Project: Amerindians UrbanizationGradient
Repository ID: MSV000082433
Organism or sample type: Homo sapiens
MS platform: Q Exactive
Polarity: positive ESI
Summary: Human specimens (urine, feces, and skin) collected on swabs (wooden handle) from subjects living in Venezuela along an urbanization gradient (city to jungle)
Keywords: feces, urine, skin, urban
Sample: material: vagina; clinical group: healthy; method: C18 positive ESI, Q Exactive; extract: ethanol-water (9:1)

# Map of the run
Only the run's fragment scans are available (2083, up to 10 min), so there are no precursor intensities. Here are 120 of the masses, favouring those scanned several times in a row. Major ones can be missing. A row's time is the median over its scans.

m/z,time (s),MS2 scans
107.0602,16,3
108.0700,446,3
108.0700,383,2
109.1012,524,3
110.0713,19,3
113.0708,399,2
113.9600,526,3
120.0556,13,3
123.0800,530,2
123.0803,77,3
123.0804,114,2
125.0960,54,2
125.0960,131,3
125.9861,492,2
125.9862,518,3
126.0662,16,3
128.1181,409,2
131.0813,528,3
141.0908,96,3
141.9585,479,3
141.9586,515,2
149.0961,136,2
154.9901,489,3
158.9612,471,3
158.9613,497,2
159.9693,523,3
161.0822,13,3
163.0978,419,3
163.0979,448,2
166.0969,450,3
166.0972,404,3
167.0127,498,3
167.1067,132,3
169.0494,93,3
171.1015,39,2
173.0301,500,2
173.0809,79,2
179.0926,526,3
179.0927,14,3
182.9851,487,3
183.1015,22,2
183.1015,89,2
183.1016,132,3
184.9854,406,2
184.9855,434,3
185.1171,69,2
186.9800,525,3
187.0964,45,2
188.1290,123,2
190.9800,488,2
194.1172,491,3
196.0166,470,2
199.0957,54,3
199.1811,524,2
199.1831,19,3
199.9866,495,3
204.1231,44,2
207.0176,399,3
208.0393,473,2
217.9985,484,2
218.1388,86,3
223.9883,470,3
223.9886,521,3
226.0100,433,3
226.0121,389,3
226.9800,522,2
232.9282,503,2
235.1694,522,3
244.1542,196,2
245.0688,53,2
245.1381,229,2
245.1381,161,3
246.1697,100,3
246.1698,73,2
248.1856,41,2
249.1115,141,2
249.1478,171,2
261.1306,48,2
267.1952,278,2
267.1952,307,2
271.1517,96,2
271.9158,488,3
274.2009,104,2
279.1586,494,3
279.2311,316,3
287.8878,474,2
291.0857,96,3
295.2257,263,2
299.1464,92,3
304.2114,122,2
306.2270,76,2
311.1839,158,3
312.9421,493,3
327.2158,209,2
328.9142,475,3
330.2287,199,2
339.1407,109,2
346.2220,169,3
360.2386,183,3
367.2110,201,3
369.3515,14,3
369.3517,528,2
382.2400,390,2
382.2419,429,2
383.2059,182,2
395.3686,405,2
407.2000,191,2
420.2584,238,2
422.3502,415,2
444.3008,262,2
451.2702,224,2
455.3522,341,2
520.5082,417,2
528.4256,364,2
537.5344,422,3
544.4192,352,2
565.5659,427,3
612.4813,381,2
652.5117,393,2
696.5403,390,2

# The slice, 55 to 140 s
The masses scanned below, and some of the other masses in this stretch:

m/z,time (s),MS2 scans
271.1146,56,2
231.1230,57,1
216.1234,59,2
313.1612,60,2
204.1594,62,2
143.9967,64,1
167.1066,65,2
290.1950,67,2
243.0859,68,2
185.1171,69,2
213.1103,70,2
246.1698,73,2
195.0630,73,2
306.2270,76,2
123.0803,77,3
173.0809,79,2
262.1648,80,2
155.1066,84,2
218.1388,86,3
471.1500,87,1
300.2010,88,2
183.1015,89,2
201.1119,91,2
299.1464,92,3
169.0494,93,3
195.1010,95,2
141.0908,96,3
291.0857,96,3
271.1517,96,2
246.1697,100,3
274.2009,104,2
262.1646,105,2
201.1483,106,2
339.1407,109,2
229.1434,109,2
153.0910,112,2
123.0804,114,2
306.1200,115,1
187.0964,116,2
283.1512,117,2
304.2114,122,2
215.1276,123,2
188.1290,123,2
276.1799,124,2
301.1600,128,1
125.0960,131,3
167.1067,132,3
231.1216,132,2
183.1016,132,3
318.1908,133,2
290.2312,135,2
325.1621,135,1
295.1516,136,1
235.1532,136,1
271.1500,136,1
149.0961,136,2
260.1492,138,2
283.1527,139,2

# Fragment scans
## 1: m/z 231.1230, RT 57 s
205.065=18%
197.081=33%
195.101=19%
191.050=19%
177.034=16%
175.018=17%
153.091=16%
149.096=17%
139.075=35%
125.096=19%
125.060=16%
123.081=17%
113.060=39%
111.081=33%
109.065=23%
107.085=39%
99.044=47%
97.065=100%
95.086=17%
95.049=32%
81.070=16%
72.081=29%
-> Tentative composition C11H19O5+. Confidence 0.83.
Assigned peaks: 81.070 = C6H9+ | 95.049 = C6H7O+ | 95.086 = C7H11+ | 97.065 = C6H9O+ | 99.044 = C5H7O2+ | 107.085 = C8H11+ | 109.065 = C7H9O+ | 111.081 = C7H11O+ | 113.060 = C6H9O2+ | 125.060 = C7H9O2+ | 139.075 = C8H11O2+ (C3H8O3 lost) | 149.096 = C10H13O+ | 153.091 = C9H13O2+ (C2H6O3 lost) | 195.101 = C11H15O3+ (2 H2O lost) | 197.081 = C10H13O4+

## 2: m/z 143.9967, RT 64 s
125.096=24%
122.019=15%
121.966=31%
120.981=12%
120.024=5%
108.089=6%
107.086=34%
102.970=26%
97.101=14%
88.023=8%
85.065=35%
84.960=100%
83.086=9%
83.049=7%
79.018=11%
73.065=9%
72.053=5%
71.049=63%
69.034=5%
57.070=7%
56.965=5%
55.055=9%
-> Likely calcium adduct ion: CaC3H6NO3+. Confidence 0.54.

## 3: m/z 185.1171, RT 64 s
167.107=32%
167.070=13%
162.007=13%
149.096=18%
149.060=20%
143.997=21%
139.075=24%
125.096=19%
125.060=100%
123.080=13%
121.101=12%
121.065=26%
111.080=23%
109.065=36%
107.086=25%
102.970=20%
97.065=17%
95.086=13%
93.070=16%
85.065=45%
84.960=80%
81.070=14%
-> Ion C10H17O3+, likely [M+H]+ of C10H16O3; structure open. Confidence 0.85.
Assigned peaks: 81.070 = C6H9+ | 85.065 = C5H9O+ | 93.070 = C7H9+ (C3H8O3 lost) | 95.086 = C7H11+ (C3H6O3 lost) | 97.065 = C6H9O+ (C4H8O2 lost) | 107.086 = C8H11+ (C2H6O3 lost) | 109.065 = C7H9O+ (C3H8O2 lost) | 111.080 = C7H11O+ (C3H6O2 lost) | 121.065 = C8H9O+ | 125.060 = C7H9O2+ (C3H8O lost) | 139.075 = C8H11O2+ (C2H6O lost) | 149.096 = C10H13O+ (2 H2O lost) | 167.107 = C10H15O2+ (H2O lost)

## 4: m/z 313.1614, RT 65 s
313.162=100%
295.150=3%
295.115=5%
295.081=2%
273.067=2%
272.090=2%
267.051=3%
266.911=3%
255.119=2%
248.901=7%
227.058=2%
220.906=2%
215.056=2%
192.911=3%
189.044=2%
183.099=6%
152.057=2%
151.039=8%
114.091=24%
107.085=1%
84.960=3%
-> Tentative composition C14H26NaO6+. A better scan would help confirm this.

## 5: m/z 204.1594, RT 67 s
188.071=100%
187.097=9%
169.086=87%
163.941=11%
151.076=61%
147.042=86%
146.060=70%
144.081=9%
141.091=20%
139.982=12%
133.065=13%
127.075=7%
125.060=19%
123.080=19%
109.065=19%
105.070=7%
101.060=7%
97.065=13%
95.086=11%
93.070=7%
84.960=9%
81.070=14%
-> Tentative composition C10H22NO3+. A better scan would help confirm this. Much of the strong signal is not assigned to this ion.

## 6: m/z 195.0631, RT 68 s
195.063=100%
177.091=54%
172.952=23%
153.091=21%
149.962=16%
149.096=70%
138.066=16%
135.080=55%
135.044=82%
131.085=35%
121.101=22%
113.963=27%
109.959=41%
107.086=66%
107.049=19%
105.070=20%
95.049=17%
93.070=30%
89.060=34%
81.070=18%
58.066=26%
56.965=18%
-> Tentative composition C8H12NaO4+. A better scan would help confirm this.

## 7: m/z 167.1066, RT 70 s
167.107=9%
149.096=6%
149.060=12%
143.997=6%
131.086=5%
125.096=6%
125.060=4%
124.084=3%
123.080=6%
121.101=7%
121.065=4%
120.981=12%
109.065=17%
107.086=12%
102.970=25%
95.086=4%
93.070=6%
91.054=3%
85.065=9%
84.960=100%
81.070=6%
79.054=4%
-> Comes out with scan 3, and the two masses fit one molecule, C10H16O3, as [M+H]+ there and [M+H-H2O]+ here. The ion is then C10H15O2+.

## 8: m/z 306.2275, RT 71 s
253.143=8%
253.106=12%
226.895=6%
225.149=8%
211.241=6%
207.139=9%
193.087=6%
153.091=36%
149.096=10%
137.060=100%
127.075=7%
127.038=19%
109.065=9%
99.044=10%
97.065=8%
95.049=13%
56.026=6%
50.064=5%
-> Ranked ion formulas (unconfirmed): C15H32NO5+ 0.75. Assuming C15H32NO5+: peaks explained: 225.149 C13H21O3+, 207.139 C13H19O2+, 153.091 C9H13O2+, 149.096 C10H13O+, 137.060 C8H9O2+, 127.075 C7H11O2+, 127.038 C6H7O3+, 109.065 C7H9O+, 99.044 C5H7O2+, 97.065 C6H9O+, 95.049 C6H7O+. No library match.

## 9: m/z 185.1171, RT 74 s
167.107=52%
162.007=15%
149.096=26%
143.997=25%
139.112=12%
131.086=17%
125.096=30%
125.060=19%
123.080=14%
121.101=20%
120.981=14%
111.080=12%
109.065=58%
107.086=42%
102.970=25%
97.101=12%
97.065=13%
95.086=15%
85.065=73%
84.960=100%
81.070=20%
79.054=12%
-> Ion C10H17O3+, likely [M+H]+ of C10H16O3; structure open. Confidence 0.85.
Assigned peaks: 79.054 = C6H7+ | 81.070 = C6H9+ | 85.065 = C5H9O+ | 95.086 = C7H11+ (C3H6O3 lost) | 97.065 = C6H9O+ (C4H8O2 lost) | 97.101 = C7H13+ (C3H4O3 lost) | 107.086 = C8H11+ (C2H6O3 lost) | 109.065 = C7H9O+ (C3H8O2 lost) | 111.080 = C7H11O+ (C3H6O2 lost) | 125.060 = C7H9O2+ (C3H8O lost) | 131.086 = C10H11+ (3 H2O lost) | 139.112 = C9H15O+ (CH2O2 lost) | 149.096 = C10H13O+ (2 H2O lost) | 167.107 = C10H15O2+ (H2O lost)

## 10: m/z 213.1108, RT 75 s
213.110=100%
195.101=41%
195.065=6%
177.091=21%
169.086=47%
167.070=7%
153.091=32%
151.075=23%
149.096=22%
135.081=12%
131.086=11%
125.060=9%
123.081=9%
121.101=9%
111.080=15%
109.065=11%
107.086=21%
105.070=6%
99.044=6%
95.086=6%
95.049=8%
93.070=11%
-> Losses from the precursor: H2O to 195.101, C2H4O2 to 153.091. Ranked ion formulas (unconfirmed): C11H17O4+ 0.90. Assuming C11H17O4+: fragments: 195.101 C11H15O3+, 177.091 C11H13O2+, 169.086 C9H13O3+, 167.070 C9H11O3+, 153.091 C9H13O2+, 151.075 C9H11O2+, 149.096 C10H13O+, 131.086 C10H11+, 125.060 C7H9O2+, 111.080 C7H11O+, 109.065 C7H9O+, 107.086 C8H11+, 105.070 C8H9+, 99.044 C5H7O2+, 95.086 C7H11+, 95.049 C6H7O+, 93.070 C7H9+. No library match.

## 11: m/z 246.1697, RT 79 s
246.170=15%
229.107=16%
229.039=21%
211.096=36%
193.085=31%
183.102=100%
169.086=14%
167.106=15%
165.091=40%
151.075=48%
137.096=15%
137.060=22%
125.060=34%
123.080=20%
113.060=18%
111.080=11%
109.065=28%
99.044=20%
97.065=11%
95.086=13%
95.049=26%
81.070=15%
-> Tentative composition C12H24NO4+. Confidence 0.88.
Assigned peaks: 81.070 = C6H9+ | 95.049 = C6H7O+ | 95.086 = C7H11+ | 97.065 = C6H9O+ | 99.044 = C5H7O2+ | 109.065 = C7H9O+ | 111.080 = C7H11O+ | 113.060 = C6H9O2+ | 125.060 = C7H9O2+ | 137.096 = C9H13O+ | 151.075 = C9H11O2+ | 165.091 = C10H13O2+ | 167.106 = C10H15O2+ | 169.086 = C9H13O3+ | 183.102 = C10H15O3+ | 246.170 = precursor

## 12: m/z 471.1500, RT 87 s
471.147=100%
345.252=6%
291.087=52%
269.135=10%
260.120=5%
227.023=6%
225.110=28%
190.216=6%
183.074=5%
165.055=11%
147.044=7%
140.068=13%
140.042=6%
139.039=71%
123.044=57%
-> Tentative composition C19H28NaO12+. Confidence 0.62.
Assigned peaks: 123.044 = C7H7O2+ | 139.039 = C7H7O3+ | 147.044 = C9H7O2+ | 165.055 = C9H9O3+ | 225.110 = C10H18NaO4+ | 269.135 = C12H22NaO5+ | 471.147 = precursor

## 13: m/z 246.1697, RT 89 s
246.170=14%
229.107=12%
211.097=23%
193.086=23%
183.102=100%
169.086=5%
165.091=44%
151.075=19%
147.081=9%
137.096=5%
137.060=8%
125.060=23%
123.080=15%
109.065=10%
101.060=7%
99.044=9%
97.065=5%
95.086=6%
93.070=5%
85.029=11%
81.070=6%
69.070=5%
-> Tentative composition C12H24NO4+. Confidence 0.88.
Assigned peaks: 69.070 = C5H9+ | 81.070 = C6H9+ | 85.029 = C4H5O2+ | 93.070 = C7H9+ | 95.086 = C7H11+ | 97.065 = C6H9O+ | 99.044 = C5H7O2+ | 101.060 = C5H9O2+ | 109.065 = C7H9O+ | 125.060 = C7H9O2+ | 137.096 = C9H13O+ | 147.081 = C10H11O+ | 151.075 = C9H11O2+ | 165.091 = C10H13O2+ | 169.086 = C9H13O3+ | 183.102 = C10H15O3+ | 246.170 = precursor

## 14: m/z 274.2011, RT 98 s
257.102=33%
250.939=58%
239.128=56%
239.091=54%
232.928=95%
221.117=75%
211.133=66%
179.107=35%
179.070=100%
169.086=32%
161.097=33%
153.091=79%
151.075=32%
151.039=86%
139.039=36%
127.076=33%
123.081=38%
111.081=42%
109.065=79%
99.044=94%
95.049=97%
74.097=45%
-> Tentative composition C14H28NO4+. A better scan would help confirm this. Confidence 0.79.
Assigned peaks: 74.097 = C4H12N+ | 95.049 = C6H7O+ | 99.044 = C5H7O2+ | 109.065 = C7H9O+ | 111.081 = C7H11O+ | 127.076 = C7H11O2+ | 139.039 = C7H7O3+ | 161.097 = C11H13O+ | 179.107 = C11H15O2+ | 211.133 = C12H19O3+

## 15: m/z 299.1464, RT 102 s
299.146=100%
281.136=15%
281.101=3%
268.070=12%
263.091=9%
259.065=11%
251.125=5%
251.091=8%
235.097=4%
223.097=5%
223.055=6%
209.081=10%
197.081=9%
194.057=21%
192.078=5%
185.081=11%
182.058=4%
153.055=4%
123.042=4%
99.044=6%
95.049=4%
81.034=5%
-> Tentative composition C13H24NaO6+.

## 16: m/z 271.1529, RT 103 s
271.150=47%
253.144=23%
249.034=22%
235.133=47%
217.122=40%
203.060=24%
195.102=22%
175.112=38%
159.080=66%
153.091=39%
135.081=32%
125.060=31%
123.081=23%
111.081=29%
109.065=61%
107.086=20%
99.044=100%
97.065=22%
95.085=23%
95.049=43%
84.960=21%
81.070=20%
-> Ion C14H23O5+, likely [M+H]+ of C14H22O5; structure open. A better scan would help confirm this. Confidence 0.78.
Assigned peaks: 81.070 = C6H9+ | 95.049 = C6H7O+ | 95.085 = C7H11+ | 97.065 = C6H9O+ | 99.044 = C5H7O2+ | 107.086 = C8H11+ | 109.065 = C7H9O+ | 111.081 = C7H11O+ | 125.060 = C7H9O2+ | 153.091 = C9H13O2+ | 159.080 = C11H11O+ | 175.112 = C12H15O+ | 195.102 = C11H15O3+ (C3H8O2 lost) | 217.122 = C14H17O2+ (3 H2O lost) | 235.133 = C14H19O3+ (2 H2O lost) | 253.144 = C14H21O4+ (H2O lost)

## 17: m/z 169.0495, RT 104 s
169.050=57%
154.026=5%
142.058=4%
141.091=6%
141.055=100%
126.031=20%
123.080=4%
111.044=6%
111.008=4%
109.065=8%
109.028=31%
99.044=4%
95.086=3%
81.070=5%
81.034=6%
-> Ion C8H9O4+, likely [M+H]+ of C8H8O4; structure open. Confidence 0.83.
Assigned peaks: 81.034 = C5H5O+ (C3H4O3 lost) | 81.070 = C6H9+ (C2O4 lost) | 109.028 = C6H5O2+ (C2H4O2 lost) | 111.044 = C6H7O2+ (C2H2O2 lost) | 126.031 = C6H6O3+• | 141.055 = C7H9O3+ (CO lost) | 169.050 = precursor

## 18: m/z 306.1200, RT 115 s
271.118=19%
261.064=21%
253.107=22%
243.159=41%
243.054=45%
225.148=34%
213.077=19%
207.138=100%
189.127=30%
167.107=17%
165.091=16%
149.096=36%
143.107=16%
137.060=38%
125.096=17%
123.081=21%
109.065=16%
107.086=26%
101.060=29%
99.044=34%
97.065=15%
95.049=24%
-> Fragments with one fitting formula: 107.086 C8H11+. Formula: undetermined. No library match.

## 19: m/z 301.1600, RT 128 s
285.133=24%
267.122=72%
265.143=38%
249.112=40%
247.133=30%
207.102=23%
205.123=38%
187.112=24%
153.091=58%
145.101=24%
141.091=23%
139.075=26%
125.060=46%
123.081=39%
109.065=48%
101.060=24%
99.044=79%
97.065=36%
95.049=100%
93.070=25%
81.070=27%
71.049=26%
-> Fragments with one fitting formula: 93.070 C7H9+, 81.070 C6H9+, 71.049 C4H7O+. Formula: undetermined. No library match.

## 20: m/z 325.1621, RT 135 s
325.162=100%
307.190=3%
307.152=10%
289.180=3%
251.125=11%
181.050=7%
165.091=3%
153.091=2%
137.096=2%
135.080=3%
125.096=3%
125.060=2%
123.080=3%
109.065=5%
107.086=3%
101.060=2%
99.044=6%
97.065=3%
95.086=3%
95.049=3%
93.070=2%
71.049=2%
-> Ion C15H26NaO6+, likely [M+Na]+ of C15H26O6; structure open. Confidence 0.77.
Assigned peaks: 71.049 = C4H7O+ | 93.070 = C7H9+ | 95.049 = C6H7O+ | 95.086 = C7H11+ | 97.065 = C6H9O+ | 99.044 = C5H7O2+ | 101.060 = C5H9O2+ | 107.086 = C8H11+ | 109.065 = C7H9O+ | 125.060 = C7H9O2+ | 137.096 = C9H13O+ | 153.091 = C9H13O2+ | 165.091 = C10H13O2+ | 251.125 = C12H20NaO4+ (C3H6O2 lost) | 307.152 = C15H24NaO5+ (H2O lost) | 325.162 = precursor

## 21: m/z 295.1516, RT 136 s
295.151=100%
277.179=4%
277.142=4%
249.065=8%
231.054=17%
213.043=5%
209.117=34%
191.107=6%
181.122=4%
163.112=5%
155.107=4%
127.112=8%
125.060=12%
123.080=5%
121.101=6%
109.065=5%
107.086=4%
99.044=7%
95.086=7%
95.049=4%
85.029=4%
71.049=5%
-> Ion C14H24NaO5+, likely [M+Na]+ of C14H24O5; structure open. Confidence 0.81.
Assigned peaks: 71.049 = C4H7O+ | 85.029 = C4H5O2+ | 95.049 = C6H7O+ | 95.086 = C7H11+ | 99.044 = C5H7O2+ | 107.086 = C8H11+ | 109.065 = C7H9O+ | 125.060 = C7H9O2+ | 127.112 = C8H15O+ | 155.107 = C9H15O2+ | 163.112 = C11H15O+ | 181.122 = C11H17O2+ | 191.107 = C12H15O2+ | 209.117 = C12H17O3+ | 277.142 = C14H22NaO4+ (H2O lost) | 295.151 = precursor

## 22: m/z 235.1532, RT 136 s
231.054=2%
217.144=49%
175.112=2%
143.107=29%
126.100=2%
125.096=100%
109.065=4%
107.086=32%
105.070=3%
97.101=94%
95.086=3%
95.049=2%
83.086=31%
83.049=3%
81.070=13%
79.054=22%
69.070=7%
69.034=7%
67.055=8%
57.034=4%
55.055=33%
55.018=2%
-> A weak lead: MG 8:0;O, C11H22O5, [M+H]+. Confidence 0.77.
Assigned peaks: 55.055 = C4H7+ | 57.034 = C3H5O+ | 67.055 = C5H7+ | 69.034 = C4H5O+ | 69.070 = C5H9+ | 79.054 = C6H7+ | 81.070 = C6H9+ | 83.086 = C6H11+ | 97.101 = C7H13+ | 107.086 = C8H11+ | 143.107 = C8H15O2+ (C3H8O3 lost) | 217.144 = C11H21O4+ (H2O lost)

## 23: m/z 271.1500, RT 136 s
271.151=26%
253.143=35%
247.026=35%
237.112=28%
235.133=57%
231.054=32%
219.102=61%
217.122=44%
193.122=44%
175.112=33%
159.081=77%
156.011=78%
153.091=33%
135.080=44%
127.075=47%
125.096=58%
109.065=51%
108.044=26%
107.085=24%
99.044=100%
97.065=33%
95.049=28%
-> Fragments with one fitting formula: 107.085 C8H11+. Formula: undetermined. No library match.

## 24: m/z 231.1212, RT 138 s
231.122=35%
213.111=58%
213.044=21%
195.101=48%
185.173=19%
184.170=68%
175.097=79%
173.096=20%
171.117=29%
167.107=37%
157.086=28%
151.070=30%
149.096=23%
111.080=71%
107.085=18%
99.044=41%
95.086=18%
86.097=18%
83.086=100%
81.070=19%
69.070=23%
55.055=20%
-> Losses from the precursor: H2O to 213.111, 2 H2O to 195.101. Fragments with one fitting formula: 171.117 C13H15+, 107.085 C8H11+, 95.086 C7H11+, 86.097 C5H12N+, 83.086 C6H11+, 81.070 C6H9+, 69.070 C5H9+, 55.055 C4H7+. Formula: undetermined. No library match.

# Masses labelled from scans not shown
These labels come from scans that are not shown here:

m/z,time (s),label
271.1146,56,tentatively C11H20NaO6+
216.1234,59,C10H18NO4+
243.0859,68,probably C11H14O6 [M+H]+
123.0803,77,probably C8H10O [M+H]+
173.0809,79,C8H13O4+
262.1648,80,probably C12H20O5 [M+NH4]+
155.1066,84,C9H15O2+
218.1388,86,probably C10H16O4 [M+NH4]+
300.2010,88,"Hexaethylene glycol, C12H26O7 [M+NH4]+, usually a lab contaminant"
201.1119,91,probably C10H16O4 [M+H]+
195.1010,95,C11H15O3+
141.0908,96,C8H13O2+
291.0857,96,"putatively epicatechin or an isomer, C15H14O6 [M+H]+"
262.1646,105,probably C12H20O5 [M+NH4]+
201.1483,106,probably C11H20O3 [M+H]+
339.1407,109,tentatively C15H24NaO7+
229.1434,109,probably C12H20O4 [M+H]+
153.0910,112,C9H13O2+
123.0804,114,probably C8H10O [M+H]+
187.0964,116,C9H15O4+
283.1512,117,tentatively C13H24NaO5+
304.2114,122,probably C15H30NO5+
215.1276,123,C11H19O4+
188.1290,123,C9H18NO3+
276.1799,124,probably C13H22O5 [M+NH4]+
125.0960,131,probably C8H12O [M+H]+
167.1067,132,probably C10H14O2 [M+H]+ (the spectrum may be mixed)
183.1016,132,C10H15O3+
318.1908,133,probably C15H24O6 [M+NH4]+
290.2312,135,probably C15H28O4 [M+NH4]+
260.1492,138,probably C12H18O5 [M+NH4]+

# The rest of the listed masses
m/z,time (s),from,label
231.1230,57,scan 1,tentatively C11H19O5+
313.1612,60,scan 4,tentatively C14H26NaO6+
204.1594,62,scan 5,tentatively C10H22NO3+ (the spectrum may be mixed)
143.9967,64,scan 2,probably a calcium adduct ion
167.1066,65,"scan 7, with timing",probably [M+H-H2O]+ of the molecule that gives 185.1171 (C10H16O3)
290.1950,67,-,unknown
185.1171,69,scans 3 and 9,probably C10H16O3 [M+H]+
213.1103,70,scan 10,unknown
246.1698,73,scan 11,tentatively C12H24NO4+
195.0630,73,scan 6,tentatively C8H12NaO4+
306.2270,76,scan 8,unknown
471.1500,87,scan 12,tentatively C19H28NaO12+
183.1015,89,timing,probably [M+H-H2O]+ of the molecule that gives 201.1119 (C10H16O4)
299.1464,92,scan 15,tentatively C13H24NaO6+
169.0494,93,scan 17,probably C8H8O4 [M+H]+
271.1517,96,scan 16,probably C14H22O5 [M+H]+
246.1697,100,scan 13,tentatively C12H24NO4+
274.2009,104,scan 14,tentatively C14H28NO4+
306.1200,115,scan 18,unknown
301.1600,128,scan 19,unknown
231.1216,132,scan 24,unknown
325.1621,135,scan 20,probably C15H26O6 [M+Na]+
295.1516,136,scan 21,probably C14H24O5 [M+Na]+
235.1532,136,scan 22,"tentatively MG 8:0;O, C11H22O5 [M+H]+"
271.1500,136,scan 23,unknown
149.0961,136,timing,probably [M+H-H2O]+ of the molecule that gives 167.1067 (C10H14O2)
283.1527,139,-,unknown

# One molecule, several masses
- At 69 s, 2 masses probably come from one molecule, C10H16O3: 185.1171 [M+H]+ and 167.1066 [M+H-H2O]+.
- At 91 s, 2 masses probably come from one molecule, C10H16O4: 201.1119 [M+H]+ and 183.1015 [M+H-H2O]+.
- At 132 s, 2 masses probably come from one molecule, C10H14O2: 167.1067 [M+H]+ and 149.0961 [M+H-H2O]+.